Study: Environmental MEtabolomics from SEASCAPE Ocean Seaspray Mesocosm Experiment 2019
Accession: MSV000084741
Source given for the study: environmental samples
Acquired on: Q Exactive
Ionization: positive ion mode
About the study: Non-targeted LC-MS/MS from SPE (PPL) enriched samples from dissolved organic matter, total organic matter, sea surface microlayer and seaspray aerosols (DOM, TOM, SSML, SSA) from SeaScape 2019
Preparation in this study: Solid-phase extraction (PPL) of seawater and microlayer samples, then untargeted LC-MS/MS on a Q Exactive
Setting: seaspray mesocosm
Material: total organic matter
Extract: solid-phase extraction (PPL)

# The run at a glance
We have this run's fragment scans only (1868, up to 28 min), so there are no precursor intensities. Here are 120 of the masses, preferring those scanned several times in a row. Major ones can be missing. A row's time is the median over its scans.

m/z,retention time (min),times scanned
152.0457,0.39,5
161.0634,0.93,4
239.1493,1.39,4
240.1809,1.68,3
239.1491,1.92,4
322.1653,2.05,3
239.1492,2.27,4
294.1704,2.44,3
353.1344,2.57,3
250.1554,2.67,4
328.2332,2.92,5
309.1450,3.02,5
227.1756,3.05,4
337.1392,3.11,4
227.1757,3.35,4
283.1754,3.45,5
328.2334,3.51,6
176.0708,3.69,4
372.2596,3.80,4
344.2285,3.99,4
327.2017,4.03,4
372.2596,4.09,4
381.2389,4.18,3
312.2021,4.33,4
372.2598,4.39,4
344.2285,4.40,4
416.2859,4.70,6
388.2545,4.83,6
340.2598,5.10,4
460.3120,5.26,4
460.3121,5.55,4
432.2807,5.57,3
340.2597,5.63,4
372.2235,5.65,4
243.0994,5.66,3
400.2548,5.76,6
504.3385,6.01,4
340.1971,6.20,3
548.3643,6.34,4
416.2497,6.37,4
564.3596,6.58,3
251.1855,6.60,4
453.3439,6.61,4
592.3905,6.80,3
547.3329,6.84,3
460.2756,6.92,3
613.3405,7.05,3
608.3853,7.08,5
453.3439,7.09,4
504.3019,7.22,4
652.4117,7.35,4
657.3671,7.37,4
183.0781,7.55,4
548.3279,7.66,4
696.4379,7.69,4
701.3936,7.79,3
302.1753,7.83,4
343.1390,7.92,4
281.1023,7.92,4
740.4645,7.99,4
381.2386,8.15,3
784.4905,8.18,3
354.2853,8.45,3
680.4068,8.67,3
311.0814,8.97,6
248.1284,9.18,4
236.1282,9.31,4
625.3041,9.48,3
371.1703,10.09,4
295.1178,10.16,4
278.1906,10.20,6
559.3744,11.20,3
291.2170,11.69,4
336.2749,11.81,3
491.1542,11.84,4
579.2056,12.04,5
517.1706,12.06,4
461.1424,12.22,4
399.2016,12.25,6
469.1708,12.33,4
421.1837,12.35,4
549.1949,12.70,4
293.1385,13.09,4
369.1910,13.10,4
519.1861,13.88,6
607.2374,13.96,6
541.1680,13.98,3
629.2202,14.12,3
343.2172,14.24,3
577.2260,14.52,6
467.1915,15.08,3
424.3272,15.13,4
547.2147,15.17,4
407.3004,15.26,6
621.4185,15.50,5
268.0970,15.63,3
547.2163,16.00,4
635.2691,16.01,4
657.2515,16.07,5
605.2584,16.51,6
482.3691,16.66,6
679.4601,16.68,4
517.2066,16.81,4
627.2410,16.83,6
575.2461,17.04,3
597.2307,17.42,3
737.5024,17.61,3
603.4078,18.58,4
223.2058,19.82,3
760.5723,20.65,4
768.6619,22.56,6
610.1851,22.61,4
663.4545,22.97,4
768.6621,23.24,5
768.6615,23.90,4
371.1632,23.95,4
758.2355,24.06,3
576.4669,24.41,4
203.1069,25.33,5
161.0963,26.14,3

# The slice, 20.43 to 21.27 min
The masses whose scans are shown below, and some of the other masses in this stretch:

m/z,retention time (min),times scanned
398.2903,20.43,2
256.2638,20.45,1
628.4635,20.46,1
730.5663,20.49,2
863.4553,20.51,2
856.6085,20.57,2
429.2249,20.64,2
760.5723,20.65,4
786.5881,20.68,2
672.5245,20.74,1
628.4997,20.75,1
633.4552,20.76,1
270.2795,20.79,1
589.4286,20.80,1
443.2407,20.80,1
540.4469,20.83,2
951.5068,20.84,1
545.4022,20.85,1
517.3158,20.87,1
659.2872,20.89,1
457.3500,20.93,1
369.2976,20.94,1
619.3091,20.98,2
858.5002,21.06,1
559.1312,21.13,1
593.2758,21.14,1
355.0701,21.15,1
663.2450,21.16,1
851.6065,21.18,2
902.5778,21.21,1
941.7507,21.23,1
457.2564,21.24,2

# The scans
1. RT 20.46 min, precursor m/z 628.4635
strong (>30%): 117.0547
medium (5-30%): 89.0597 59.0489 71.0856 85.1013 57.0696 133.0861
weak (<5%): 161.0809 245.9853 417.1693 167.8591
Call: Tentatively CCCCCCCCCCCCOCCOCCOCCOCCOCCOCCOCCOCCOCC(=O)OC or a related isomer (C31H62O11, [M+NH4]+). Likely class: Carboxylic acids and derivatives.
Peaks: 161.0809 = C7H13O4+; 133.0861 = C6H13O3+; 117.0547 = C5H9O3+; 89.0597 = C4H9O2+; 85.1013 = C6H13+; 71.0856 = C5H11+; 59.0489 = C3H7O+; 57.0696 = C4H9+

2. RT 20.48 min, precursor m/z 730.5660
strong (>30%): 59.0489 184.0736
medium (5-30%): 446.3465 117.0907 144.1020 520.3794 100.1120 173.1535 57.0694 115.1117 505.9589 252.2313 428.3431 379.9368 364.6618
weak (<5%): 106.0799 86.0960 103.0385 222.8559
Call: Small ions: 173.1535 C10H21O2+, 144.1020 C7H14NO2+, 117.0907 C6H13O2+, 115.1117 C7H15O+, 100.1120 C6H14N+, 59.0489 C3H7O+.

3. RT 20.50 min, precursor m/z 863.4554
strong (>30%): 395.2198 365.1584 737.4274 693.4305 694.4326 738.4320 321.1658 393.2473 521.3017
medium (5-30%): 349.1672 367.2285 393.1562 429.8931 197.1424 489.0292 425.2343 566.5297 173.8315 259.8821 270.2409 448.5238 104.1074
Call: Ion C47H68NaO13+, likely [M+Na]+ of C47H68O13; structure open. This ion alone may not settle the call.
Peaks: 737.4274 = C43H61O10+; 521.3017 = C34H42NaO3+; 395.2198 = C23H32NaO4+; 365.1584 = C17H26NaO7+

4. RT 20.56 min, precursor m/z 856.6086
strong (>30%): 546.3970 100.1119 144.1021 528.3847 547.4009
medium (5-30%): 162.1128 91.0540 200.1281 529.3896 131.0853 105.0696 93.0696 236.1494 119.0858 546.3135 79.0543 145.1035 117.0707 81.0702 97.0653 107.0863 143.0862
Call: DGTS or DGTA betaine lipid; DGTS 44:12; C54H81NO7; [M+H]+.
Peaks: 528.3847 = C36H50NO2+; 236.1494 = C10H22NO5+; 200.1281 = C10H18NO3+; 162.1128 = C7H16NO3+; 144.1021 = C7H14NO2+; 143.0862 = C11H11+; 131.0853 = C10H11+; 119.0858 = C9H11+; 117.0707 = C9H9+; 107.0863 = C8H11+; 105.0696 = C8H9+; 100.1119 = C6H14N+; 97.0653 = C6H9O+; 93.0696 = C7H9+; 91.0540 = C7H7+; 81.0702 = C6H9+; 79.0543 = C6H7+

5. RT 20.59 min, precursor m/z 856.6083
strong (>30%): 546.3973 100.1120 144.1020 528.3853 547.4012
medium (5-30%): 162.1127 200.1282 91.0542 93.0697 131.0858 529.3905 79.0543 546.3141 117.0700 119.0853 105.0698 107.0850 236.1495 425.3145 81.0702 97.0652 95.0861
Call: Lipid: DGTS 44:12 (C54H81NO7, [M+H]+). Sum composition; the individual chains are not resolved.
Peaks: 528.3853 = C36H50NO2+; 236.1495 = C10H22NO5+; 200.1282 = C10H18NO3+; 162.1127 = C7H16NO3+; 144.1020 = C7H14NO2+; 131.0858 = C10H11+; 119.0853 = C9H11+; 117.0700 = C9H9+; 107.0850 = C8H11+; 105.0698 = C8H9+; 100.1120 = C6H14N+; 97.0652 = C6H9O+; 95.0861 = C7H11+; 93.0697 = C7H9+; 91.0542 = C7H7+; 81.0702 = C6H9+; 79.0543 = C6H7+

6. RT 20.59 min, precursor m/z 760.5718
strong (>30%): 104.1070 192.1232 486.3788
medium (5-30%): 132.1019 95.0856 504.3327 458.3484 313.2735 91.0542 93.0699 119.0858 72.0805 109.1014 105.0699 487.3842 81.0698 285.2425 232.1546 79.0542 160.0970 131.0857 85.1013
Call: Ion C45H78NO8+, likely [M+H]+ of C45H77NO8; structure open.
Peaks: 504.3327 = C29H46NO6+; 486.3788 = C27H52NO6+; 458.3484 = C25H48NO6+; 313.2735 = C19H37O3+; 285.2425 = C17H33O3+; 232.1546 = C11H22NO4+; 192.1232 = C8H18NO4+; 160.0970 = C7H14NO3+; 132.1019 = C6H14NO2+; 131.0857 = C10H11+; 119.0858 = C9H11+; 109.1014 = C8H13+; 105.0699 = C8H9+; 104.1070 = C5H14NO+; 95.0856 = C7H11+; 93.0699 = C7H9+; 91.0542 = C7H7+; 85.1013 = C6H13+; 81.0698 = C6H9+; 79.0542 = C6H7+; 72.0805 = C4H10N+

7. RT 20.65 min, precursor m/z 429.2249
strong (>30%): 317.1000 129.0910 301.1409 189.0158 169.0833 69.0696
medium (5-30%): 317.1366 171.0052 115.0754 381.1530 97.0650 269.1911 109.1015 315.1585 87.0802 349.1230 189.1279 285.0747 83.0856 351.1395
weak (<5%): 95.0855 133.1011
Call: Ion C23H34NaO6+, likely [M+Na]+ of C23H34O6; structure open.
Peaks: 317.1366 = C16H22NaO5+; 317.1000 = C15H18NaO6+; 315.1585 = C19H23O4+; 301.1409 = C16H22NaO4+; 269.1911 = C19H25O+; 189.1279 = C13H17O+; 189.0158 = C8H6NaO4+; 169.0833 = C7H14NaO3+; 129.0910 = C7H13O2+; 115.0754 = C6H11O2+; 109.1015 = C8H13+; 97.0650 = C6H9O+; 95.0855 = C7H11+; 87.0802 = C5H11O+; 83.0856 = C6H11+; 69.0696 = C5H9+

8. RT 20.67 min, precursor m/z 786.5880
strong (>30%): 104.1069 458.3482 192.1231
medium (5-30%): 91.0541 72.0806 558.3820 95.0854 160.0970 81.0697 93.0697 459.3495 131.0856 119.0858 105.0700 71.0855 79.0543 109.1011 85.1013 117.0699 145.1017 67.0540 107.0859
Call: Tentative composition C47H80NO8+.
Peaks: 458.3482 = C25H48NO6+; 192.1231 = C8H18NO4+; 160.0970 = C7H14NO3+; 145.1017 = C11H13+; 131.0856 = C10H11+; 119.0858 = C9H11+; 117.0699 = C9H9+; 109.1011 = C8H13+; 107.0859 = C8H11+; 105.0700 = C8H9+; 104.1069 = C5H14NO+; 95.0854 = C7H11+; 93.0697 = C7H9+; 91.0541 = C7H7+; 85.1013 = C6H13+; 81.0697 = C6H9+; 79.0543 = C6H7+; 72.0806 = C4H10N+; 71.0855 = C5H11+; 67.0540 = C5H7+

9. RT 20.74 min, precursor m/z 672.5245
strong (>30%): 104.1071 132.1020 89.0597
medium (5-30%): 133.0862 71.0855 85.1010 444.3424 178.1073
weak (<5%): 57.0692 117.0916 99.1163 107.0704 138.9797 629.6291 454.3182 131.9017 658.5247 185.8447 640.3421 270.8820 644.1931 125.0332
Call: Tentative composition C34H74NO11+. This scan alone may not settle the call.
Peaks: 178.1073 = C7H16NO4+; 133.0862 = C6H13O3+; 89.0597 = C4H9O2+; 85.1010 = C6H13+; 71.0855 = C5H11+; 57.0692 = C4H9+

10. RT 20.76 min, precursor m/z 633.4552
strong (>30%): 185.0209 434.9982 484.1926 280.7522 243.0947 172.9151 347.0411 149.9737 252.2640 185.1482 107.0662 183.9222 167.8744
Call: Composition C32H66NaO10+; not identified further. This ion alone may not settle the call.

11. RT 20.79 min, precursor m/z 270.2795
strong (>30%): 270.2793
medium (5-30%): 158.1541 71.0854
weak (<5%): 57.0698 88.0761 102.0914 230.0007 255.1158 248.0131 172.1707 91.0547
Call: Ion C17H36NO+, likely [M+H]+ of C17H35NO; structure open.
Peaks: 270.2793 = precursor; 158.1541 = C9H20NO+; 102.0914 = C5H12NO+; 88.0761 = C4H10NO+; 71.0854 = C5H11+; 57.0698 = C4H9+
Possible structures for C17H35NO [M+H]+ (probability): N,N-bis(2-ethylhexyl)formamide, CCCCC(CC)CN(C=O)CC(CC)CCCC, p=0.28; N,N-dioctylformamide, CCCCCCCCN(C=O)CCCCCCCC, p=0.06; N-octylnonanamide, CCCCCCCCNC(=O)CCCCCCCC, p=0.04; none of these, p=0.62

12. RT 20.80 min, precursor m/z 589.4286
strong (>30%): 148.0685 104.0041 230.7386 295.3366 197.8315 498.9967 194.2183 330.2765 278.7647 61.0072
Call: Composition C30H62NaO9+; not identified further. This ion alone may not settle the call.

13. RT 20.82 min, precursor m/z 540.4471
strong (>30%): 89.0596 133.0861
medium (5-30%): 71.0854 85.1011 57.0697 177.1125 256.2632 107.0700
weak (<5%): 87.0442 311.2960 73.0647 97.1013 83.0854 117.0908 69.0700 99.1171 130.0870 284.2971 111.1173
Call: Tentatively CCCCCCCCCCCCCCOCCOCCOCCOCCOCCOCCOCCO or a related isomer (C28H58O8, [M+NH4]+).
Peaks: 256.2632 = C16H34NO+; 107.0700 = C4H11O3+; 87.0442 = C4H7O2+; 85.1011 = C6H13+; 71.0854 = C5H11+; 57.0697 = C4H9+
Possible structures for C28H58O8 [M+NH4]+ (probability): CCCCCCCCCCCCCCOCCOCCOCCOCCOCCOCCOCCO, p=0.45; none of these, p=0.55

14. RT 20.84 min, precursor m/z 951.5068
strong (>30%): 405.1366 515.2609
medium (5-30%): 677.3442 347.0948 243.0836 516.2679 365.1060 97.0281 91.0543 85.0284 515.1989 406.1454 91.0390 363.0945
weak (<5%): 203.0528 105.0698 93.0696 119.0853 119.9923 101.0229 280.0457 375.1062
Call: Small ions: 97.0281 C5H5O2+, 91.0543 C7H7+, 91.0390 C3H7O3+, 85.0284 C4H5O2+.

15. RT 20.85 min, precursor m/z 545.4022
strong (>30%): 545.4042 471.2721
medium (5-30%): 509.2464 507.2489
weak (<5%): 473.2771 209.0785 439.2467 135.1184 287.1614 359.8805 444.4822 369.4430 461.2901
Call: Appears at about the same time as scan 13, and together they fit one molecule, C28H58O8, as [M+NH4]+ there and [M+Na]+ here. That would make the ion C28H58NaO8+.

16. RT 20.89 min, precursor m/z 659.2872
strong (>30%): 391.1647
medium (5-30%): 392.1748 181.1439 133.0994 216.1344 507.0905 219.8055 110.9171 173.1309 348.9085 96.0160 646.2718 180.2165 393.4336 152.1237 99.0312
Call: [M+Na]+ of C33H50O8P2; best candidate, uncertain: CC(C)(C)c1ccc(OP2(=O)OCC3(CO2)COP(=O)(Oc2ccc(C(C)(C)C)cc2C(C)(C)C)OC3)c(C(C)(C)C)c1. This ion alone may not settle the call.
Peaks: 392.1748 = C21H29O5P+•

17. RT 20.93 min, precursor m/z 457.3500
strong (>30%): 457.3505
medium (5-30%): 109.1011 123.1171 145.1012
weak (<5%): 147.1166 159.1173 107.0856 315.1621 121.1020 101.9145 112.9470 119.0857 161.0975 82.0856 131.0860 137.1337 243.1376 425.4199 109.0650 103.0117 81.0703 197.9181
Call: Tentatively CCCCCCCCCCCCCCOCCOCCOCCOCCOCCO or a related isomer (C24H50O6, [M+Na]+). This ion alone may not settle the call.
Peaks: 457.3505 = precursor; 159.1173 = C12H15+; 147.1166 = C11H15+; 145.1012 = C11H13+; 131.0860 = C10H11+; 123.1171 = C9H15+; 121.1020 = C9H13+; 119.0857 = C9H11+; 109.1011 = C8H13+; 109.0650 = C7H9O+; 107.0856 = C8H11+; 81.0703 = C6H9+

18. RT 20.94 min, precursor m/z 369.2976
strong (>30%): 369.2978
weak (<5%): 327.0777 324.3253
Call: Composition C20H42NaO4+; not identified further. This ion alone may not settle the call.

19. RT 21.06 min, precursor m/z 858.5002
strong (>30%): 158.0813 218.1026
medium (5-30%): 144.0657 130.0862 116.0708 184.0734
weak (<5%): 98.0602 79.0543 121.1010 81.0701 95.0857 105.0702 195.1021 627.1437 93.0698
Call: Composition C47H72NO13+; not identified further. This scan alone may not settle the call.
Peaks: 218.1026 = C9H16NO5+; 158.0813 = C7H12NO3+

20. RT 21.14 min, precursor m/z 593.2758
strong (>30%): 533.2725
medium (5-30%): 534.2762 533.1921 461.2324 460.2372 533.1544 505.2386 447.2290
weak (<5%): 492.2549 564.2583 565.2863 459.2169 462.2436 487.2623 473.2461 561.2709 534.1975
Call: Tentative composition C35H37N4O5+. This ion alone may not settle the call.

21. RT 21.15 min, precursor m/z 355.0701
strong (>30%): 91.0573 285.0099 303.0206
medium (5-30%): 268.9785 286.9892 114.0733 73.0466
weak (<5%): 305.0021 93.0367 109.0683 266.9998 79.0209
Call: Reads as siloxane background ion.

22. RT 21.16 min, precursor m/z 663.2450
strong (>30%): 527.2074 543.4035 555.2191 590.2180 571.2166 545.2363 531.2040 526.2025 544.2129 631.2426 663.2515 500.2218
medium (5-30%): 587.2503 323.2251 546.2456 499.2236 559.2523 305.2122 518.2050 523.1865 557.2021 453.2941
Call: Mass differences fit C5H8O4 to 531.2040.

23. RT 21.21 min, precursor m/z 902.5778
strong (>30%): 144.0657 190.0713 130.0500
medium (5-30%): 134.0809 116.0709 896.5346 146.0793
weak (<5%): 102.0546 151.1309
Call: Small ions: 144.0657 C6H10NO3+, 134.0809 C5H12NO3+, 130.0500 C5H8NO3+, 116.0709 C5H10NO2+.

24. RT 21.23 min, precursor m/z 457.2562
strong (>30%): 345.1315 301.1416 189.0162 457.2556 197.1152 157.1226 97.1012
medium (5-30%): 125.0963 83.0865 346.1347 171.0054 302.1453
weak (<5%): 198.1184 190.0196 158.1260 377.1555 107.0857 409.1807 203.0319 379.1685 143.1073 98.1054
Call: Ion C25H38NaO6+, likely [M+Na]+ of C25H38O6; structure open. Likely class: Benzene and substituted derivatives.
Peaks: 457.2556 = precursor; 345.1315 = C17H22NaO6+; 301.1416 = C16H22NaO4+; 197.1152 = C9H18NaO3+; 189.0162 = C8H6NaO4+; 157.1226 = C9H17O2+; 125.0963 = C8H13O+; 97.1012 = C7H13+; 83.0865 = C6H11+

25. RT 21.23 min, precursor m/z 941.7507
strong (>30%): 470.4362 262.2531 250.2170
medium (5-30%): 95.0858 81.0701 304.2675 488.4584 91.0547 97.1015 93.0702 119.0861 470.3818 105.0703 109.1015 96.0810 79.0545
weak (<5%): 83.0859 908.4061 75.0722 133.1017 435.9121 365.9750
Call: Small ions: 119.0861 C9H11+, 109.1015 C8H13+, 105.0703 C8H9+, 97.1015 C7H13+, 96.0810 C6H10N+, 95.0858 C7H11+, 93.0702 C7H9+, 91.0547 C7H7+, 81.0701 C6H9+, 79.0545 C6H7+.

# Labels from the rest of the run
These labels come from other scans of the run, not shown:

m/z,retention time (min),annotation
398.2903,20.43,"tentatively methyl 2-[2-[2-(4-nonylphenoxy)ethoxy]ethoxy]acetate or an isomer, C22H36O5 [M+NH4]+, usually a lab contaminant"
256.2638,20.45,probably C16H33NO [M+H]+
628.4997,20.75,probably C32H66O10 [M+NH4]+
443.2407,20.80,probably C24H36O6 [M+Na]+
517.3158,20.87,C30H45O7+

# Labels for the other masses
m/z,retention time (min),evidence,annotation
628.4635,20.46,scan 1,"tentatively CCCCCCCCCCCCOCCOCCOCCOCCOCCOCCOCCOCCOCC(=O)OC or an isomer, C31H62O11 [M+NH4]+, usually a lab contaminant"
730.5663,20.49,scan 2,no label
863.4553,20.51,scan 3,probably C47H68O13 [M+Na]+
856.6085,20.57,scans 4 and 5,"DGTS 44:12, C54H81NO7 [M+H]+"
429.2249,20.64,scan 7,probably C23H34O6 [M+Na]+
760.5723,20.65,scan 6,probably C45H77NO8 [M+H]+
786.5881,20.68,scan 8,tentatively C47H80NO8+
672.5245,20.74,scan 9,tentatively C34H74NO11+
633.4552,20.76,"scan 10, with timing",probably [M+Na]+ of the molecule that gives 628.4997 (C32H66O10)
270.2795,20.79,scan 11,probably C17H35NO [M+H]+
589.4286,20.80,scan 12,probably C30H62NaO9+
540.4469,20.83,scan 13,"tentatively CCCCCCCCCCCCCCOCCOCCOCCOCCOCCOCCOCCO or an isomer, C28H58O8 [M+NH4]+, usually a lab contaminant"
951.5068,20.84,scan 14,no label
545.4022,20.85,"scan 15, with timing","probably [M+Na]+ of the molecule that gives 540.4469 (tentatively CCCCCCCCCCCCCCOCCOCCOCCOCCOCCOCCOCCO or an isomer), usually a lab contaminant"
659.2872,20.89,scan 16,"tentatively CC(C)(C)c1ccc(OP2(=O)OCC3(CO2)COP(=O)(Oc2ccc(C(C)(C)C)cc2C(C)(C)C)OC3)c(C(C)(C)C)c1, C33H50O8P2 [M+Na]+, usually a lab contaminant"
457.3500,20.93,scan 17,"tentatively CCCCCCCCCCCCCCOCCOCCOCCOCCOCCO or an isomer, C24H50O6 [M+Na]+, usually a lab contaminant"
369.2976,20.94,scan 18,probably C20H42NaO4+
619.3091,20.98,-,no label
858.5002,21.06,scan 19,probably C47H72NO13+
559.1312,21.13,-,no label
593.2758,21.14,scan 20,tentatively C35H37N4O5+
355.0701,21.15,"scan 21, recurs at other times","probably a siloxane background ion (perhaps background, or a peak's tail)"
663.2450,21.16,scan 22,no label
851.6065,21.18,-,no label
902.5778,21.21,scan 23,no label
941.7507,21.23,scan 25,no label
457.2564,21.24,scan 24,probably C25H38O6 [M+Na]+

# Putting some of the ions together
- At 20.75 min, 2 masses probably come from one molecule, C32H66O10: 628.4997 [M+NH4]+ and 633.4552 [M+Na]+.
- At 20.83 min, 2 masses probably come from one molecule, tentatively CCCCCCCCCCCCCCOCCOCCOCCOCCOCCOCCOCCO or an isomer (C28H58O8), usually a lab contaminant: 540.4469 [M+NH4]+ and 545.4022 [M+Na]+.